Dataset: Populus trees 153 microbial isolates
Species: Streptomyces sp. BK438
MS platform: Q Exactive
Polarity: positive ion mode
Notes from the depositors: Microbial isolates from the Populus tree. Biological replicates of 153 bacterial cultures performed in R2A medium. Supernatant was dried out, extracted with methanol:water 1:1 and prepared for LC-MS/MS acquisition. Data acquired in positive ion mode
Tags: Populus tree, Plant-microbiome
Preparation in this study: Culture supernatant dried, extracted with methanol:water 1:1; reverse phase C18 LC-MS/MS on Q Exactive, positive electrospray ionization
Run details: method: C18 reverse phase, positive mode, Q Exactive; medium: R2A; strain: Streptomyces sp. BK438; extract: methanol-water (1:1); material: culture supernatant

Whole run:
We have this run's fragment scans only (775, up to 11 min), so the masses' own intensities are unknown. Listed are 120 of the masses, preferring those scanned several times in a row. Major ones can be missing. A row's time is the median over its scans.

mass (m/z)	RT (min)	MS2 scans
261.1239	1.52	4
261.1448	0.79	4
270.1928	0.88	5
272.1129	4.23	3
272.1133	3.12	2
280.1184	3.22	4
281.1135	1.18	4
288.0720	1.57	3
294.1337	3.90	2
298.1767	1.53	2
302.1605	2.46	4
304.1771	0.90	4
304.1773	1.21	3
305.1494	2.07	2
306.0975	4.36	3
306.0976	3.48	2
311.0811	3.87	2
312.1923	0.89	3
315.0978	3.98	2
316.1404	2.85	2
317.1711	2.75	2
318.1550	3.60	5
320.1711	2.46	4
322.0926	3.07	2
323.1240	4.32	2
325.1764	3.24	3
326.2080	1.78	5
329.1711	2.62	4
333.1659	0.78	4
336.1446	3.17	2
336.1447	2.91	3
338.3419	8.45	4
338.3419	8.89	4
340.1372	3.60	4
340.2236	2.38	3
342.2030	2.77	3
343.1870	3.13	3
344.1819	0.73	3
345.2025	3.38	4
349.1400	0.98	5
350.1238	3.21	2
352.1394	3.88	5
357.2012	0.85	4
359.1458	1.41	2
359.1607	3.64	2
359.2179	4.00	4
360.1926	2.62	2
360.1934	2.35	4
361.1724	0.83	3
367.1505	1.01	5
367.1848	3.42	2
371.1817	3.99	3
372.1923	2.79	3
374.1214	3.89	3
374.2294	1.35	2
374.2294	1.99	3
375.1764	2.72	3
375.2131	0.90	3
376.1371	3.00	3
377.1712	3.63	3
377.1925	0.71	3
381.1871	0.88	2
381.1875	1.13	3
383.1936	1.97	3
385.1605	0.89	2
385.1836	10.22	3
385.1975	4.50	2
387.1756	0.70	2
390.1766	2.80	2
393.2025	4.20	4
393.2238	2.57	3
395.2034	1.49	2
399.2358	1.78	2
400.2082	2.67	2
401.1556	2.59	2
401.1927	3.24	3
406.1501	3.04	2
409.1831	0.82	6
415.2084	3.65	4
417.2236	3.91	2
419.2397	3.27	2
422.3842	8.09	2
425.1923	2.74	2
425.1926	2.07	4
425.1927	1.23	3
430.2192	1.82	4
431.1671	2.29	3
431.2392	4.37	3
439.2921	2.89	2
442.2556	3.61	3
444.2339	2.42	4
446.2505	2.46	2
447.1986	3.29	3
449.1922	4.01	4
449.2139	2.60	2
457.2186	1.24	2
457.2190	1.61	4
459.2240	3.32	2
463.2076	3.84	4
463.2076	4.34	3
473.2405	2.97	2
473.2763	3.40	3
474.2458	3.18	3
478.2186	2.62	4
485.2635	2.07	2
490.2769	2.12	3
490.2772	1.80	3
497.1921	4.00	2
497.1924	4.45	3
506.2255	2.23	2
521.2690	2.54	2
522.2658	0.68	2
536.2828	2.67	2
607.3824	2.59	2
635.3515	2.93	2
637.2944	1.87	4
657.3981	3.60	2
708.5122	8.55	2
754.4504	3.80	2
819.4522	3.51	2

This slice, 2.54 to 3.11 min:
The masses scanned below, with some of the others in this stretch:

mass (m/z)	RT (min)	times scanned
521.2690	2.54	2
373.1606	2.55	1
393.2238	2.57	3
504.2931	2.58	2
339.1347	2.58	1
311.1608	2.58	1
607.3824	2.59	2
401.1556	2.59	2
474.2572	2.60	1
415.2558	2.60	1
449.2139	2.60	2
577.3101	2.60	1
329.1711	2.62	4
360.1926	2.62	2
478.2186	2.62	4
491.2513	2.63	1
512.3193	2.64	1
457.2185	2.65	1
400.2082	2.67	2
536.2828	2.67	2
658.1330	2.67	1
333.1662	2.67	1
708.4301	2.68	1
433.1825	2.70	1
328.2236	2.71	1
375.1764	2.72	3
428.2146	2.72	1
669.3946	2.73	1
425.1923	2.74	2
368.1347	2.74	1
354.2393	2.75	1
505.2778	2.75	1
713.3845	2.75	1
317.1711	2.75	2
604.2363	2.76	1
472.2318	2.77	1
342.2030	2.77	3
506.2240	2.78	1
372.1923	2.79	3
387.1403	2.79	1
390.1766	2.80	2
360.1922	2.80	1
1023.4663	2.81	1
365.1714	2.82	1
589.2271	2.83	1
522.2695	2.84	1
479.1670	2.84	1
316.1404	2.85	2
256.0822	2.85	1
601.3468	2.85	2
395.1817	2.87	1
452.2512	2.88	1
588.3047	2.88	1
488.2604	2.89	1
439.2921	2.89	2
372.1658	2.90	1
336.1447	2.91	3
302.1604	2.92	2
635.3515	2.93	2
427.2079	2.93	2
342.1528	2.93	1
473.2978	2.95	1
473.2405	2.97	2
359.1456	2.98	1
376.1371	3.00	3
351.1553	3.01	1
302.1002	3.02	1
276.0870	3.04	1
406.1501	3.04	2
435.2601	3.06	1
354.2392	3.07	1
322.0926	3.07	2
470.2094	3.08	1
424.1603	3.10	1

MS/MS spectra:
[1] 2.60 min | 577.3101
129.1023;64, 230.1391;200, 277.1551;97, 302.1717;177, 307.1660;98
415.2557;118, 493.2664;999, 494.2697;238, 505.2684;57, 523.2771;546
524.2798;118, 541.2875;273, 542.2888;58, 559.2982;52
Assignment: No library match. Tentative formulas, best first: C25H45N4O11+ 0.11. Mass differences fit 3 H2O to 523.2771.

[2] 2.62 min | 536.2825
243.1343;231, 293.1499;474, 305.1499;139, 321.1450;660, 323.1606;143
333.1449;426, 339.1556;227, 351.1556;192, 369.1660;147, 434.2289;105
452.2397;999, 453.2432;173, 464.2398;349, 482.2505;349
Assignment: Ion formula probably C23H42N3O11+. A better scan would help confirm this.

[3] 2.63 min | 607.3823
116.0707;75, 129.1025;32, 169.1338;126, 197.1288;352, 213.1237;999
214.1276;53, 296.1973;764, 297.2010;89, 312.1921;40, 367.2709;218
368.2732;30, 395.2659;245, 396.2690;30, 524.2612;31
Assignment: Fragments: 395.2659 C20H35N4O4+, 367.2709 C19H35N4O3+, 296.1973 C15H26N3O3+, 213.1237 C10H17N2O3+, 197.1288 C10H17N2O2+, 169.1338 C9H17N2O+. Tentatively CC(C)C(NC(=O)C1CCCN1)C(=O)NC(C(=O)NC(C(=O)N1CCCC1C(=O)N1CCCC1C(=O)O)C(C)C)C(C)C or a related isomer (C30H50N6O7, [M+H]+).

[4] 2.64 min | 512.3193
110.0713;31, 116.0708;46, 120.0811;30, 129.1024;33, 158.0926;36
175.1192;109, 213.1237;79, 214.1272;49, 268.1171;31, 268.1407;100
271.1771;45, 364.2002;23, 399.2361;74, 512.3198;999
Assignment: Fragment formulas: 268.1407 C11H18N5O3+, 213.1237 C10H17N2O3+, 175.1192 C6H15N4O2+. C23H42N7O6+; most likely C23H41N7O6 as [M+H]+. No structure assigned.

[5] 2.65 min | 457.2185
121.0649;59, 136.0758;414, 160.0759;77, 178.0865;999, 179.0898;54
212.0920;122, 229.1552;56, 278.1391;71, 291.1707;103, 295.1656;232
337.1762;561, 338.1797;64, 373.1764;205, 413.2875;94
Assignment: Peaks explained: 337.1762 C17H25N2O5+, 178.0865 C10H12NO2+, 136.0758 C8H10NO+. C21H33N2O9+; most likely C21H32N2O9 as [M+H]+. No structure assigned.

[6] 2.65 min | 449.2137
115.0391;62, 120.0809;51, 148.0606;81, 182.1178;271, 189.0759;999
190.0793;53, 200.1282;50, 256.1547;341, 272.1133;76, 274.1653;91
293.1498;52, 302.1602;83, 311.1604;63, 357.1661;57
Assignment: Ion formula probably C19H33N2O10+. A better scan would help confirm this.

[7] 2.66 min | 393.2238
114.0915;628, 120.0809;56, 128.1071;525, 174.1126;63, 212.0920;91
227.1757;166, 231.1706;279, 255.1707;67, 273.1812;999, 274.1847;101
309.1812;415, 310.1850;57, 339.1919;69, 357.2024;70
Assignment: Ion formula probably C17H33N2O8+.

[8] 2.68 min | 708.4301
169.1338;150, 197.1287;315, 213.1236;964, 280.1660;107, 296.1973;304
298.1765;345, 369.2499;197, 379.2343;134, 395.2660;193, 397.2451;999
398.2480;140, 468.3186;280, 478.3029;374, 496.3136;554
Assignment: [M+H]+ of C34H57N7O9; probably CC(C)C(NC(=O)C(NC(=O)C1CCCN1C(=O)C(N)C(C)O)C(C)C)C(=O)NC(C(=O)N1CCCC1C(=O)N1CCCC1C(=O)O)C(C)C or a near isomer.

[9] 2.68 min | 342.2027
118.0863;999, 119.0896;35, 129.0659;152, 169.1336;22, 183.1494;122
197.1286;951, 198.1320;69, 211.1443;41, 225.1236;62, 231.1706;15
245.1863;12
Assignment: Ion formula probably C16H28N3O5+.

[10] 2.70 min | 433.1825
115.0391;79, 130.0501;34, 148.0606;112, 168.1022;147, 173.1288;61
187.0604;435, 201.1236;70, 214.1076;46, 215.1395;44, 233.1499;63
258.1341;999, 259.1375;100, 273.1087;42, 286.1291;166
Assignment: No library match. Tentative formulas, best first: C18H29N2O10+ 0.52. If C18H29N2O10+: fragments: 286.1291 C13H20NO6+, 258.1341 C12H20NO5+, 187.0604 C8H11O5+, 168.1022 C9H14NO2+.

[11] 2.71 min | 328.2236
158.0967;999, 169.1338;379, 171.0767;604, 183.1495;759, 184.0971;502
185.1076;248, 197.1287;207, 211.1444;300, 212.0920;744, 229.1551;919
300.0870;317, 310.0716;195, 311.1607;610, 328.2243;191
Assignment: C16H30N3O4+; most likely C16H29N3O4 as [M+H]+. No structure assigned. A better scan would help confirm this.

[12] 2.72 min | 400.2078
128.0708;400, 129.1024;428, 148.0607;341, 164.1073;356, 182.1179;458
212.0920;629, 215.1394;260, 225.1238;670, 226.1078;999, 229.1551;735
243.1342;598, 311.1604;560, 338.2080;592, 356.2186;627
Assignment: C18H30N3O7+; most likely C18H29N3O7 as [M+H]+. No structure assigned.

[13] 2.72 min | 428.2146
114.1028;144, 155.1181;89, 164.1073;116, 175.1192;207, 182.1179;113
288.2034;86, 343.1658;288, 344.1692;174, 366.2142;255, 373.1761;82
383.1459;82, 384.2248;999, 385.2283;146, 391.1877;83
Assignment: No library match. Formula: undetermined. Mass differences fit CO2 to 384.2248. Small ions: 164.1073 C10H14NO+, 155.1181 C8H15N2O+, 114.1028 C5H12N3+.

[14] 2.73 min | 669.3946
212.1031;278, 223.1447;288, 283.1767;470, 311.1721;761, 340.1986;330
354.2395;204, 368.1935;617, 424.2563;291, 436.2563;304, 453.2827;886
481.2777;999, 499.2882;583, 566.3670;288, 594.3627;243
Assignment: C30H53N8O9+; most likely C30H52N8O9 as [M+H]+. No structure assigned.

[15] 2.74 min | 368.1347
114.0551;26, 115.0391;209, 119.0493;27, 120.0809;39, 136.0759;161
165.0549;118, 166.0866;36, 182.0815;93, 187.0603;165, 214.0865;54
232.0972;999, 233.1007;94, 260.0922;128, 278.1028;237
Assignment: Level 4: C17H22NO8+.

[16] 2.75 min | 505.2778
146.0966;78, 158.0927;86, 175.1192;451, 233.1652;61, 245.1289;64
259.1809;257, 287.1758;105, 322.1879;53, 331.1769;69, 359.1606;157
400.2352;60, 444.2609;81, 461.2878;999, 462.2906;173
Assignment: Fragments: 461.2878 C23H37N6O4+, 359.1606 C19H23N2O5+, 287.1758 C17H23N2O2+, 259.1809 C16H23N2O+, 175.1192 C6H15N4O2+, 158.0927 C6H12N3O2+. C24H37N6O6+; most likely C24H36N6O6 as [M+H]+. No structure assigned.

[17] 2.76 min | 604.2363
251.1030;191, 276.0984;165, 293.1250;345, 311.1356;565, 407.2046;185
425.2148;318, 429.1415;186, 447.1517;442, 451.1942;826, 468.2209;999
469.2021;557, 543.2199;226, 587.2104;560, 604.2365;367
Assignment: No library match. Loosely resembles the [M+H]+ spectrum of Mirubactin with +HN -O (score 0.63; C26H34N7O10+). Tentative formulas, best first: C26H42N3O9S2+ 0.28; C25H38N3O14+ 0.16. Mass differences fit NH3 to 587.2104.

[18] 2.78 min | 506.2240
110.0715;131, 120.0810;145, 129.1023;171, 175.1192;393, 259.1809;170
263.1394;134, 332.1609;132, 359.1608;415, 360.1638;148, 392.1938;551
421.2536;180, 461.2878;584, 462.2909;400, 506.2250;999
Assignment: C23H32N5O8+; most likely C23H31N5O8 as [M+H]+. No structure assigned. A better scan would help confirm this.
Possible structures for C23H31N5O8 [M+H]+ (probability): 13% CC(=O)NC(CO)C(=O)NC(CC(N)=O)C(=O)N1CCCC1C(=O)NC(Cc1ccccc1)C(=O)O (in silico); 87% none of these

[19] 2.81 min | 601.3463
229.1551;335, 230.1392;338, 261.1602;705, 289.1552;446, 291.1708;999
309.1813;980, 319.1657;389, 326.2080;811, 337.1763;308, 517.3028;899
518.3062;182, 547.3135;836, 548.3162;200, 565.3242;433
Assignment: C28H49N4O10+; most likely C28H48N4O10 as [M+H]+. No structure assigned.

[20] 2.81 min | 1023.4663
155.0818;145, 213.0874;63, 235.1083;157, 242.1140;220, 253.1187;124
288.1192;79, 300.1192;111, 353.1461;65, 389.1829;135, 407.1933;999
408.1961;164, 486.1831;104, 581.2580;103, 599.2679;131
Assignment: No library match. Formula: undetermined. Small ions: 155.0818 C7H11N2O2+.

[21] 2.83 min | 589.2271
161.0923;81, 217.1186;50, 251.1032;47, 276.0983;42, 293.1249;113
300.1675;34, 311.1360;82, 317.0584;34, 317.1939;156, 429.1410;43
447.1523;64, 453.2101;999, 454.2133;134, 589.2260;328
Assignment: Level 3: related to the [M+H]+ ion of Mirubactin, N=C(N)NCCCC(NC(=O)c1cccc(O)c1O)C(=O)NC(CCCN(C=O)OC(=O)c1cccc(O)c1O)C(=O)O, with -O (-15.9949 Da). Ion C26H33N6O10+, neutral C26H32N6O10. Suggests one oxygen fewer (a deoxy form). The scaffold is a hypothesis.

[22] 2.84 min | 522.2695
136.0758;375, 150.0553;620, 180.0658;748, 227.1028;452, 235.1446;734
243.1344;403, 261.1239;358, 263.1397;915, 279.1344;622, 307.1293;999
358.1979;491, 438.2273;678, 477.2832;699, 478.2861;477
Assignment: Ion formula probably C27H40NO9+. The call may need more than this one scan.

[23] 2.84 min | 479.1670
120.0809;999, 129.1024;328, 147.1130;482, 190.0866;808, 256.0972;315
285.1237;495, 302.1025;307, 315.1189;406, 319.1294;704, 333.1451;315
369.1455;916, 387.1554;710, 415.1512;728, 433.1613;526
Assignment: C22H27N2O10+; most likely C22H26N2O10 as [M+H]+. No structure assigned.

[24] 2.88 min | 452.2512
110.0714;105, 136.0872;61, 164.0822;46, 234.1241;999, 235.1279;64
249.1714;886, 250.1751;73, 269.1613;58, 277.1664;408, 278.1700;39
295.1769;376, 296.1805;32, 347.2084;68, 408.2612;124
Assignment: Ion formula probably C21H34N5O6+.

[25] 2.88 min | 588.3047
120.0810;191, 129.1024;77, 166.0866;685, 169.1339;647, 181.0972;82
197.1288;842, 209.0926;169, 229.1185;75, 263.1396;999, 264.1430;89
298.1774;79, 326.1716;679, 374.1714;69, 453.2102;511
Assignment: [M+H]+ of C29H41N5O8; probably CC(C)C(NC(=O)C1CCCN1)C(=O)NC(CCC(=O)O)C(=O)N1CCCC1C(=O)NC(Cc1ccccc1)C(=O)O or a near isomer.

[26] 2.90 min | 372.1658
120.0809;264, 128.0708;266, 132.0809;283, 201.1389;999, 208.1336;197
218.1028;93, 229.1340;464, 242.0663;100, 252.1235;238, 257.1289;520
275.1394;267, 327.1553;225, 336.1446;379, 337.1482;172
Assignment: The ion is C17H26NO8+. A better scan would help confirm this. Some main peaks are unassigned, so the spectrum may be mixed.

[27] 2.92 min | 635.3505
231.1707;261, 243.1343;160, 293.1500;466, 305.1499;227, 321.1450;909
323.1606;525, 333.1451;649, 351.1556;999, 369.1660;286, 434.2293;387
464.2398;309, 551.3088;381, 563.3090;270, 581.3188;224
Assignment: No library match. Formula: undetermined. Mass differences fit 3 H2O to 581.3188.

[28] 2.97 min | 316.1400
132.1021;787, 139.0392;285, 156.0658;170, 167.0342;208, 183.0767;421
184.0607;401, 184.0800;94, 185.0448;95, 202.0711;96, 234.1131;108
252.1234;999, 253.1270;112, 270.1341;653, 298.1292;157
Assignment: C14H22NO7+; most likely C14H21NO7 as [M+H]+. No structure assigned.

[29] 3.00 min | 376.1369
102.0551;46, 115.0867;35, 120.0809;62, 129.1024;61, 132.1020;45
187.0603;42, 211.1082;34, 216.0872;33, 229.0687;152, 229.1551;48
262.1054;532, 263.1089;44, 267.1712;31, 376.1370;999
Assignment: Ion formula probably C17H23NNaO7+.

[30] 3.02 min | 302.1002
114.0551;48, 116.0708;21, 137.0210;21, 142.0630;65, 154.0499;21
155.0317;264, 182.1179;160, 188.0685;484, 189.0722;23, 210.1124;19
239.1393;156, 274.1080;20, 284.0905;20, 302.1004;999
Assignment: Tentatively 5-[[(1S)-1-carboxy-2-phenylethyl]amino]-5-oxopentanoic acid, O=C(O)CCCC(=O)NC(Cc1ccccc1)C(=O)O or a related isomer (C14H17NO5, [M+Na]+).

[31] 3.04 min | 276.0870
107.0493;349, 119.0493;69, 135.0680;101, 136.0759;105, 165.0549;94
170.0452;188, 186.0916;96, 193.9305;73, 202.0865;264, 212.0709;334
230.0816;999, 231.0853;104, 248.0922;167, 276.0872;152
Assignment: Assigned ions: 248.0922 C13H14NO4+, 230.0816 C13H12NO3+, 212.0709 C13H10NO2+, 202.0865 C12H12NO2+, 170.0452 C7H8NO4+, 107.0493 C7H7O+. The ion is C14H14NO5+.

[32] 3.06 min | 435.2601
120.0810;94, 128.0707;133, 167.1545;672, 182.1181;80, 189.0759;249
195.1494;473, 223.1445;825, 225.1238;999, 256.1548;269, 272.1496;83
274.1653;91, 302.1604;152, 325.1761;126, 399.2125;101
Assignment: C22H35N4O5+; most likely C22H34N4O5 as [M+H]+. No structure assigned. A better scan would help confirm this.

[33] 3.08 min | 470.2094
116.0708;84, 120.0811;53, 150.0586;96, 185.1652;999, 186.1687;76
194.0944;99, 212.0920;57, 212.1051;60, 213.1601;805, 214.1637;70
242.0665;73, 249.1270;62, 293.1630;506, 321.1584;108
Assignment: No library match. Formula: undetermined. Small ions: 116.0708 C5H10NO2+.

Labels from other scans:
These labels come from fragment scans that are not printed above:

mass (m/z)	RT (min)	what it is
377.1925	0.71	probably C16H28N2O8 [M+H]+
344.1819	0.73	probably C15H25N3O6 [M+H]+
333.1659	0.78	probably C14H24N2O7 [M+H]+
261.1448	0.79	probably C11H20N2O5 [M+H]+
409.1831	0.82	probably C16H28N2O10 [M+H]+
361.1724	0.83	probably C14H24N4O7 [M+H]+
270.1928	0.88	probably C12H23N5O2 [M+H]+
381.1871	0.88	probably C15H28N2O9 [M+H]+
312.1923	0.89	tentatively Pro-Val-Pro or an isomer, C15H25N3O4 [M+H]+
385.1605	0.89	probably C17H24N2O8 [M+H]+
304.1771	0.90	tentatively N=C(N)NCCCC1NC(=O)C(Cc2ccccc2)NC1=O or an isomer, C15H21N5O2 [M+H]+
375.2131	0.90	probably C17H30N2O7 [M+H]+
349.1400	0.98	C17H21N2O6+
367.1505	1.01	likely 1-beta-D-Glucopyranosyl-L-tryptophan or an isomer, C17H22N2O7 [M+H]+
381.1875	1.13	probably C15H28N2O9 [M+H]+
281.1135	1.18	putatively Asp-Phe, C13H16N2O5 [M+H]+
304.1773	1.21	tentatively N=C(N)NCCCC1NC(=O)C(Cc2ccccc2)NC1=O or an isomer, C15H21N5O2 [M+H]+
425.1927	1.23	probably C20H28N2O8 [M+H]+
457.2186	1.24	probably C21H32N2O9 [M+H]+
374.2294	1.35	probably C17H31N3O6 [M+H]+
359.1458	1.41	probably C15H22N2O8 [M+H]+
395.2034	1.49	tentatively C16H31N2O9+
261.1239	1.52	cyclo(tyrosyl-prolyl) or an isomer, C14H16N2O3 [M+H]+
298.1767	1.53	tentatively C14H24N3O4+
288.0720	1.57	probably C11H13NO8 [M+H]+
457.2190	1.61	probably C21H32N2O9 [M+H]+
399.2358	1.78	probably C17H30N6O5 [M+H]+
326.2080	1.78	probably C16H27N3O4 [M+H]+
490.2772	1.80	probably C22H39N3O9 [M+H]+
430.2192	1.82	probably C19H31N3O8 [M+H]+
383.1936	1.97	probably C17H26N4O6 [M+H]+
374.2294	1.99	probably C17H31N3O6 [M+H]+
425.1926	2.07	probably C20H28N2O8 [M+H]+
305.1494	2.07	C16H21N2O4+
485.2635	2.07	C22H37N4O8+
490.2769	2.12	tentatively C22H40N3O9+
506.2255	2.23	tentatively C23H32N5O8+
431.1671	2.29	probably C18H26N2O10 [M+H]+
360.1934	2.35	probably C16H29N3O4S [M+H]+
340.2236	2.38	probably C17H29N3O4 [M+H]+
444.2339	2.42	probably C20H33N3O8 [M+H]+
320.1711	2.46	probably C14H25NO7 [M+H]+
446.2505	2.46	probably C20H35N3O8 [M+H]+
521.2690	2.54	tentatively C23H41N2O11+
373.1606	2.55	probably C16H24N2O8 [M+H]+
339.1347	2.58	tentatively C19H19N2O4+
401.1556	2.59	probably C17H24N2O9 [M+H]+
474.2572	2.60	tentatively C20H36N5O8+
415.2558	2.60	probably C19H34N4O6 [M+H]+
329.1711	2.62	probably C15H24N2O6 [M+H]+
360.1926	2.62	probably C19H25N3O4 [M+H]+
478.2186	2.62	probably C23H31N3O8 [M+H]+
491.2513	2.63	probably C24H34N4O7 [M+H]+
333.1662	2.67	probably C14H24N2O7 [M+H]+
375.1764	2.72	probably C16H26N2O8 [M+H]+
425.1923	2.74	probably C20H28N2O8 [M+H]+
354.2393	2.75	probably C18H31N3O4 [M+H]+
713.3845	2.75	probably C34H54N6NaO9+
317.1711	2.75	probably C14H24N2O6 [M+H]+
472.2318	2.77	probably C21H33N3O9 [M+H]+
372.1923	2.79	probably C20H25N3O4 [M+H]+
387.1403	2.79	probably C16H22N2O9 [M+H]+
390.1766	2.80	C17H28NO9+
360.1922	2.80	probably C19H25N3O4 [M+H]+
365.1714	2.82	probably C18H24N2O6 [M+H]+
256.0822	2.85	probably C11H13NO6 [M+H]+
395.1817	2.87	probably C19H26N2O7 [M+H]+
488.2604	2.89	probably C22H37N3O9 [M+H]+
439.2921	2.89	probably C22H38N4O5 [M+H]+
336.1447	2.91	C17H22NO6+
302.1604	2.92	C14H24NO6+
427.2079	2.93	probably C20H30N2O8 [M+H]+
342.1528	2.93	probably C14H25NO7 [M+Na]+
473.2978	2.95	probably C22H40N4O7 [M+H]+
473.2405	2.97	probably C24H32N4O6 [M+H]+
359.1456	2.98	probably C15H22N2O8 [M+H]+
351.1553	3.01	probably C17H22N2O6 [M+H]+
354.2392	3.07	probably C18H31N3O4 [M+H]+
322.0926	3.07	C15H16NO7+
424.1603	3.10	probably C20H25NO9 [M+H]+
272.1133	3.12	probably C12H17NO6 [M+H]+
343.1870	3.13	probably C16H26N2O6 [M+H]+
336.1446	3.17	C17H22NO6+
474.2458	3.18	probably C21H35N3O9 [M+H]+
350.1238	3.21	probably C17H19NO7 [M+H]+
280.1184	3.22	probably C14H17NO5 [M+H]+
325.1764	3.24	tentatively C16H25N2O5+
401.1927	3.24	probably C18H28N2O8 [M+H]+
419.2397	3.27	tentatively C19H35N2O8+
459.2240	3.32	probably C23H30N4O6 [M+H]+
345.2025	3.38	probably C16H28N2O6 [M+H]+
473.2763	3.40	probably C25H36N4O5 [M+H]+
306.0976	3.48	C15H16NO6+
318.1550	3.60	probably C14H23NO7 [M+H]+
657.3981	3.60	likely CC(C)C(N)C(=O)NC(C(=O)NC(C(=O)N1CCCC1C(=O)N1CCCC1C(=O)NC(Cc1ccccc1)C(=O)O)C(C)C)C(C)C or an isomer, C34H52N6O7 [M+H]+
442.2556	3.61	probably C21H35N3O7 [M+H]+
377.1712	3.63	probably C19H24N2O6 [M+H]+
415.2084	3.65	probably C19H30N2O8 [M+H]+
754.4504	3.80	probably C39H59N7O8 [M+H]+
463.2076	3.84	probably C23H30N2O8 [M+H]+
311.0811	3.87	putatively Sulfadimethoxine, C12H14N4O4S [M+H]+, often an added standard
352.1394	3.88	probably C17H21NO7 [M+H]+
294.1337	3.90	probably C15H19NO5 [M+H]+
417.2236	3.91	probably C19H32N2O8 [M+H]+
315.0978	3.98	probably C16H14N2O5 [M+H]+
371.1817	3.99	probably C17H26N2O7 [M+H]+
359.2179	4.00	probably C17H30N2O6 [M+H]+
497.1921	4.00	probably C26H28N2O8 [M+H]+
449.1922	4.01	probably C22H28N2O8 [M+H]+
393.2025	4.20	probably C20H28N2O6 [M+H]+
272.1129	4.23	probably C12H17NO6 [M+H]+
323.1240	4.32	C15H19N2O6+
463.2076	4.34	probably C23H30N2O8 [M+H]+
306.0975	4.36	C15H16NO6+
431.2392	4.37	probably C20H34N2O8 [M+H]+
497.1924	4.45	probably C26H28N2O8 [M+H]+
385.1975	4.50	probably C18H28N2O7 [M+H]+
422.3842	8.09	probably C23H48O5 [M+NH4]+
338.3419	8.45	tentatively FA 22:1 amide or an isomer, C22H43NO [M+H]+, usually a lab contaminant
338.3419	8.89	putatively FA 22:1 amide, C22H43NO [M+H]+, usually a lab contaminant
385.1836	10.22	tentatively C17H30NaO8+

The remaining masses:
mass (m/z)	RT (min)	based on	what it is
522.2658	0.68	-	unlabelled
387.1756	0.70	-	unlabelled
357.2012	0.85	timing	probably [M+H-H2O]+ of the molecule that gives 375.2131 (C17H30N2O7)
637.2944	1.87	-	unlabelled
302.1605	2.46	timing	probably [M+H-H2O]+ of the molecule that gives 320.1711 (C14H25NO7)
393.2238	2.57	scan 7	tentatively C17H33N2O8+
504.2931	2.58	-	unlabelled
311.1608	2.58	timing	probably [M+H-H2O]+ of the molecule that gives 329.1711 (C15H24N2O6)
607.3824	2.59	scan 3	tentatively CC(C)C(NC(=O)C1CCCN1)C(=O)NC(C(=O)NC(C(=O)N1CCCC1C(=O)N1CCCC1C(=O)O)C(C)C)C(C)C or an isomer, C30H50N6O7 [M+H]+
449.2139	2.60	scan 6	tentatively C19H33N2O10+
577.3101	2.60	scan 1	unlabelled
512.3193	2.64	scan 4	probably C23H41N7O6 [M+H]+
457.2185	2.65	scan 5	probably C21H32N2O9 [M+H]+
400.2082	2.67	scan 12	probably C18H29N3O7 [M+H]+
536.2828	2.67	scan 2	tentatively C23H42N3O11+
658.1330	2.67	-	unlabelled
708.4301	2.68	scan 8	likely CC(C)C(NC(=O)C(NC(=O)C1CCCN1C(=O)C(N)C(C)O)C(C)C)C(=O)NC(C(=O)N1CCCC1C(=O)N1CCCC1C(=O)O)C(C)C or an isomer, C34H57N7O9 [M+H]+
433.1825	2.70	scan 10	unlabelled
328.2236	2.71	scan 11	probably C16H29N3O4 [M+H]+
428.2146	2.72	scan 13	unlabelled
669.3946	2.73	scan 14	probably C30H52N8O9 [M+H]+
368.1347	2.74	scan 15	C17H22NO8+
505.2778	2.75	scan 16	probably C24H36N6O6 [M+H]+
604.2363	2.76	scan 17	unlabelled
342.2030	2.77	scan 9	tentatively C16H28N3O5+
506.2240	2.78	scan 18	probably C23H31N5O8 [M+H]+
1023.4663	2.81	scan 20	unlabelled
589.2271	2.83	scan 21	probably C26H32N6O10 [M+H]+
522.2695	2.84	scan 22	tentatively C27H40NO9+
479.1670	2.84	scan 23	probably C22H26N2O10 [M+H]+
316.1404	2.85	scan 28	probably C14H21NO7 [M+H]+
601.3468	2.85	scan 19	probably C28H48N4O10 [M+H]+
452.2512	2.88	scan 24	tentatively C21H34N5O6+
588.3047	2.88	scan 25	likely CC(C)C(NC(=O)C1CCCN1)C(=O)NC(CCC(=O)O)C(=O)N1CCCC1C(=O)NC(Cc1ccccc1)C(=O)O or an isomer, C29H41N5O8 [M+H]+
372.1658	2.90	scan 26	probably C17H26NO8+ (the spectrum may be mixed)
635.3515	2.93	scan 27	unlabelled
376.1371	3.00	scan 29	tentatively C17H23NNaO7+
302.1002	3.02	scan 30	tentatively 5-[[(1S)-1-carboxy-2-phenylethyl]amino]-5-oxopentanoic acid or an isomer, C14H17NO5 [M+Na]+
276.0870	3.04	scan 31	C14H14NO5+
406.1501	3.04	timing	probably [M+H-H2O]+ of the molecule that gives 424.1603 (C20H25NO9)
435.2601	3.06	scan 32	probably C22H34N4O5 [M+H]+
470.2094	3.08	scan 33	unlabelled
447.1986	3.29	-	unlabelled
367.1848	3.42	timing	probably [M+Na]+ of the molecule that gives 345.2025 (C16H28N2O6)
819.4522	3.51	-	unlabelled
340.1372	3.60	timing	probably [M+Na]+ of the molecule that gives 318.1550 (C14H23NO7)
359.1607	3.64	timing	probably [M+H-H2O]+ of the molecule that gives 377.1712 (C19H24N2O6)
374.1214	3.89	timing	probably [M+Na]+ of the molecule that gives 352.1394 (C17H21NO7)
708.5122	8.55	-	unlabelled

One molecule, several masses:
- At 0.90 min, 2 masses probably come from one molecule, C17H30N2O7: 375.2131 [M+H]+ and 357.2012 [M+H-H2O]+.
- At 2.46 min, 2 masses probably come from one molecule, C14H25NO7: 320.1711 [M+H]+ and 302.1605 [M+H-H2O]+.
- At 2.62 min, 2 masses probably come from one molecule, C15H24N2O6: 329.1711 [M+H]+ and 311.1608 [M+H-H2O]+.
- At 3.10 min, 2 masses probably come from one molecule, C20H25NO9: 424.1603 [M+H]+ and 406.1501 [M+H-H2O]+.
- At 3.38 min, 2 masses probably come from one molecule, C16H28N2O6: 345.2025 [M+H]+ and 367.1848 [M+Na]+.
- At 3.60 min, 2 masses probably come from one molecule, C14H23NO7: 318.1550 [M+H]+ and 340.1372 [M+Na]+.
- At 3.63 min, 2 masses probably come from one molecule, C19H24N2O6: 377.1712 [M+H]+ and 359.1607 [M+H-H2O]+.
- At 3.88 min, 2 masses probably come from one molecule, C17H21NO7: 352.1394 [M+H]+ and 374.1214 [M+Na]+.